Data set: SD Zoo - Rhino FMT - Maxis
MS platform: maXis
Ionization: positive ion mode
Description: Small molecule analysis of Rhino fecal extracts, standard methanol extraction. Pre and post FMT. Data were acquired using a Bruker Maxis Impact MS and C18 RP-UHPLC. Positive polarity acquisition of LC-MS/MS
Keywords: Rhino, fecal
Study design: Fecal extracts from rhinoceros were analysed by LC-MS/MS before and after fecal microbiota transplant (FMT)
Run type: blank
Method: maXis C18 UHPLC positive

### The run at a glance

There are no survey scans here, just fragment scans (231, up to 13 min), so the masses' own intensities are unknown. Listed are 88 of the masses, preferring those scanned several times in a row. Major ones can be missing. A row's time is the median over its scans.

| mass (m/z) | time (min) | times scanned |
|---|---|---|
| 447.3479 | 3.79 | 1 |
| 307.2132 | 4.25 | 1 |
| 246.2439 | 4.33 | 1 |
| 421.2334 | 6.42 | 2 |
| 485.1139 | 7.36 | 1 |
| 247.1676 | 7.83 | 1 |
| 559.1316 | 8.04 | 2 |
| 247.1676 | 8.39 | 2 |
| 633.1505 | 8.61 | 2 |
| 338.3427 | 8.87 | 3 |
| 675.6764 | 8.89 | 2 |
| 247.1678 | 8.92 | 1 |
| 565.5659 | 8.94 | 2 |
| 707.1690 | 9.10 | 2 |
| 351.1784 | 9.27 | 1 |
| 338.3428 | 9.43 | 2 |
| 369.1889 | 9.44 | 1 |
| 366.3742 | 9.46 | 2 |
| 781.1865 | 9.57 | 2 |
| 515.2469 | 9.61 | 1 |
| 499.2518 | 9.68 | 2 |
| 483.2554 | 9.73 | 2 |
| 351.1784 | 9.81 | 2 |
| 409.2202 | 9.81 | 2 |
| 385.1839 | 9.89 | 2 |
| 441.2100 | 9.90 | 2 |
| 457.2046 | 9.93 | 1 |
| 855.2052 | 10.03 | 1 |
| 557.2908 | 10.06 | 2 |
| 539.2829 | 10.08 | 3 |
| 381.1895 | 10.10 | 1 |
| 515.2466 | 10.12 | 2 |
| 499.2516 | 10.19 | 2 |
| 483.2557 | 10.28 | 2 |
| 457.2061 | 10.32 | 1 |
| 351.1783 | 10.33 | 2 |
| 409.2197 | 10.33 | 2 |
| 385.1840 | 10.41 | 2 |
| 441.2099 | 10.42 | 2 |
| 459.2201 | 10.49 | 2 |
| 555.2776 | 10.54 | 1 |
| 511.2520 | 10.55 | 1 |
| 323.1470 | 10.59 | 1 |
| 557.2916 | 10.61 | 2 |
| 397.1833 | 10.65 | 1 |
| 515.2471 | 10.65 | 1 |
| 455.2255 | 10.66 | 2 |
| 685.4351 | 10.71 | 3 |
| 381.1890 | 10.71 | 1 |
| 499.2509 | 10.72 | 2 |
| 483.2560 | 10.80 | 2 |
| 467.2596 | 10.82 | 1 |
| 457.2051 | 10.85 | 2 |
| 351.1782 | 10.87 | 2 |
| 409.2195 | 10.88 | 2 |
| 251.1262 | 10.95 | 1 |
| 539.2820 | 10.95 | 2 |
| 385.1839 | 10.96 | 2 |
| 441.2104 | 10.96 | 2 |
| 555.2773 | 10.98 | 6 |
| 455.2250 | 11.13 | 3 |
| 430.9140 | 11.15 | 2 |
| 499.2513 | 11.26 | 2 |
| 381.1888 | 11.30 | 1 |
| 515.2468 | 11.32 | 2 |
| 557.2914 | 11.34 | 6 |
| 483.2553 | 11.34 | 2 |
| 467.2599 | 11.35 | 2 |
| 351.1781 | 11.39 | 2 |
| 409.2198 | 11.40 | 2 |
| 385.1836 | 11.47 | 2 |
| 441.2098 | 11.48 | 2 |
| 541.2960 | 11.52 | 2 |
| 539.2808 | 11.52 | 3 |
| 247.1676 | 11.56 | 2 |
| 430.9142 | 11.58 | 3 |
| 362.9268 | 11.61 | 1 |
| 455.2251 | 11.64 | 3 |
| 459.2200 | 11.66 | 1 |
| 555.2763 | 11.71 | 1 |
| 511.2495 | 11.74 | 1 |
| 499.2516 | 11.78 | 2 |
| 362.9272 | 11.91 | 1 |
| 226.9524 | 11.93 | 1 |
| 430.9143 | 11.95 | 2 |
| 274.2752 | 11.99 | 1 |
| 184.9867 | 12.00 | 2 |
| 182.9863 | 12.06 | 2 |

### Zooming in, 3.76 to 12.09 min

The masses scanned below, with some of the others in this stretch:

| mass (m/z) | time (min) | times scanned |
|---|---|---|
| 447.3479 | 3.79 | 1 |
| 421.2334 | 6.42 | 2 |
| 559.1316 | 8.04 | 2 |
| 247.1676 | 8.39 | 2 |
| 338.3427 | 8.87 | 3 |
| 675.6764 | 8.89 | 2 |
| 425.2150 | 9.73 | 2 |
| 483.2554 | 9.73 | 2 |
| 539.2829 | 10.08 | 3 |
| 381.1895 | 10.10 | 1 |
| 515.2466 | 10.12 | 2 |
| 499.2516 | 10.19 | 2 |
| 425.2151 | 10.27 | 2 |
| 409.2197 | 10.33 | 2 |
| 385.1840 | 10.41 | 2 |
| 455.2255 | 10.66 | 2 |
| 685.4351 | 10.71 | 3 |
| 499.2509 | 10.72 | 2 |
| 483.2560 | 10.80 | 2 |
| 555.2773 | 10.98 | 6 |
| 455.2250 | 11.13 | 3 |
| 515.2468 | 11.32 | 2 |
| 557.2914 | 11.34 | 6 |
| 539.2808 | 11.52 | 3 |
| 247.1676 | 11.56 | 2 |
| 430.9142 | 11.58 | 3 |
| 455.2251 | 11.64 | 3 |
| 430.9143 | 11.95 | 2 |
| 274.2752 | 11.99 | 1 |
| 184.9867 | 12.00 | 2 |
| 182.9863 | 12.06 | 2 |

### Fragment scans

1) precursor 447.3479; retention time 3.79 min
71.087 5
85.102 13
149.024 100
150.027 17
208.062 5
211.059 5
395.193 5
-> Ion C28H47O4+, likely [M+H]+ of C28H46O4; structure open. Estimated probability 0.95. Class: Steroids and steroid derivatives.
Fragment ions:
  85.102 C6H13+
  149.024 C8H5O3+

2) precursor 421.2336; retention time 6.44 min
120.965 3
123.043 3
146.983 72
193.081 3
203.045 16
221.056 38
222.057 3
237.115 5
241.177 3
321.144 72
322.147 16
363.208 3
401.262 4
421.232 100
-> Ion C18H39NaO7P+, likely [M+Na]+ of C18H39O7P; structure open. Estimated probability 0.99. Class: Organic phosphoric acids and derivatives.
Possible structures for C18H39O7P [M+Na]+ (probability):
  0.17 Tri(butoxyethyl)phosphate, CCCCOCCOP(=O)(OCCOCCCC)OCCOCCCC
  0.83 not listed
Fragment ions:
  146.983 C2H5NaO4P+
  203.045 C6H13NaO4P+
  221.056 C6H15NaO5P+
  241.177 C12H26NaO3+
  321.144 C12H27NaO6P+
  421.232 C18H39NaO7P+ (precursor)

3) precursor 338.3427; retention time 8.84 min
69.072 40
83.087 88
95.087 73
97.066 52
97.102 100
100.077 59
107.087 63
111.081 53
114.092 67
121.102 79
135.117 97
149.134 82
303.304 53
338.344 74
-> Ion formula C22H44NO+; adduct and structure open. Estimated probability 1.00. Class: Fatty Acyls.
Fragment ions:
  83.087 C6H11+
  95.087 C7H11+
  97.066 C6H9O+
  97.102 C7H13+
  100.077 C5H10NO+
  107.087 C8H11+
  111.081 C7H11O+
  114.092 C6H12NO+
  121.102 C9H13+
  135.117 C10H15+
  149.134 C11H17+
  303.304 C22H39+ loss of H2O + NH3
  338.344 C22H44NO+ (precursor)

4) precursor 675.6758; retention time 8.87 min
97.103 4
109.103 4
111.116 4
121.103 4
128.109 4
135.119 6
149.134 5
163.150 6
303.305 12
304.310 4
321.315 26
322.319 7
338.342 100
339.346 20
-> Ion formula C44H87N2O2+; adduct and structure open. Estimated probability 1.00. Class: Fatty Acyls.
Fragment ions:
  97.103 C7H13+
  111.116 C8H15+
  121.103 C9H13+
  135.119 C10H15+
  149.134 C11H17+
  163.150 C12H19+
  303.305 C22H39+
  321.315 C22H41O+
  338.342 C22H44NO+

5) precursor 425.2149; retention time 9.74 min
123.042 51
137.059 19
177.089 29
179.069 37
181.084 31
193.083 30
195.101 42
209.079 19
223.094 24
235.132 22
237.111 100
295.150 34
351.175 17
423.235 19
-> Ion C20H34NaO8+, likely [M+Na]+ of C20H34O8; structure open. Estimated probability 0.91.
Fragment ions:
  223.094 C10H16NaO4+

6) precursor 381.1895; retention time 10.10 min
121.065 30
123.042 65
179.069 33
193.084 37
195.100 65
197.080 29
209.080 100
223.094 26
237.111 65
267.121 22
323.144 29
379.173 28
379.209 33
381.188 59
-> Ion C18H30NaO7+, likely [M+Na]+ of C18H30O7; structure open. Estimated probability 0.92.
Fragment ions:
  223.094 C10H16NaO4+
  381.188 C18H30NaO7+ (precursor)

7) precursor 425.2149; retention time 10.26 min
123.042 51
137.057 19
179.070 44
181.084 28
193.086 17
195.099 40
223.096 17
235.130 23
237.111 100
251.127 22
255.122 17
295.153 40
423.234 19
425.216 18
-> Ion C20H34NaO8+, likely [M+Na]+ of C20H34O8; structure open. Estimated probability 0.91.

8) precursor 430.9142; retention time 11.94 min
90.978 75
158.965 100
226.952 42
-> Reads as salt cluster ion. Estimated probability 0.80.

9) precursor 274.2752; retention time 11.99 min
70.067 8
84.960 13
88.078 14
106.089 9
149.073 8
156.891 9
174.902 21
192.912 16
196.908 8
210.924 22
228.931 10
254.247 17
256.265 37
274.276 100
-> Ion formula C16H36NO2+; adduct and structure open.

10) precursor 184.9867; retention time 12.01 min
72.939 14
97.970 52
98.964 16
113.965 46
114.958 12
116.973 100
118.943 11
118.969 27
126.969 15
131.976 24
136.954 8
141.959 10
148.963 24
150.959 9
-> Reads as inorganic or metal-containing ion. Estimated probability 0.80.

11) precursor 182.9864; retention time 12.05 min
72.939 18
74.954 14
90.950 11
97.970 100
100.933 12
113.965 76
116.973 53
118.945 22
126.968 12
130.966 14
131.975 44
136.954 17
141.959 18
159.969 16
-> Reads as inorganic or metal-containing ion. Estimated probability 0.80.

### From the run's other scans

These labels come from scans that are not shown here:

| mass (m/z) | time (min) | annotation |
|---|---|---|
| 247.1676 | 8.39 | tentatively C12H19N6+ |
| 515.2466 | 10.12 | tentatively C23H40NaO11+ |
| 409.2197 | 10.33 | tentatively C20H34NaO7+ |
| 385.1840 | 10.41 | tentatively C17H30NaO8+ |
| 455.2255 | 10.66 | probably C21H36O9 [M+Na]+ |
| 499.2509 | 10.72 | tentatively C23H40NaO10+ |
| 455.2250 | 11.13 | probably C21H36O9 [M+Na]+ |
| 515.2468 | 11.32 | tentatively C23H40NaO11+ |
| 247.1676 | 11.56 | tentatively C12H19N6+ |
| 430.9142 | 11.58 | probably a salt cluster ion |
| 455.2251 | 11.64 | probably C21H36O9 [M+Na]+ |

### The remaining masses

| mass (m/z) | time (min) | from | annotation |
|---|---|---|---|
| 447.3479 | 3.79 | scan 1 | probably C28H46O4 [M+H]+ |
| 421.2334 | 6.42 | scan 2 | probably C18H39O7P [M+Na]+ |
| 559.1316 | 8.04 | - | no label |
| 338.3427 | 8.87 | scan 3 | C22H44NO+ |
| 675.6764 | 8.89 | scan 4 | C44H87N2O2+ |
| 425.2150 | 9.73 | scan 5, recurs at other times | probably C20H34O8 [M+Na]+ (perhaps background, or a peak's tail) |
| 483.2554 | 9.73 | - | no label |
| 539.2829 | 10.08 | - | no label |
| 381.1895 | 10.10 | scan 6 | probably C18H30O7 [M+Na]+ |
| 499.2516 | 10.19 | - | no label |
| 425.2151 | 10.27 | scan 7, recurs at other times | probably C20H34O8 [M+Na]+ (perhaps background, or a peak's tail) |
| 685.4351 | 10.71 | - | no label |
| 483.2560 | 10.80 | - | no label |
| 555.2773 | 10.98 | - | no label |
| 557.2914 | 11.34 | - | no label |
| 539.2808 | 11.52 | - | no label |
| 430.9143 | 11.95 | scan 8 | probably a salt cluster ion |
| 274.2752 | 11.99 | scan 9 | probably C16H36NO2+ |
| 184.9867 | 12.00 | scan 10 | probably an inorganic or metal-containing ion |
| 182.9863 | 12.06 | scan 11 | probably an inorganic or metal-containing ion |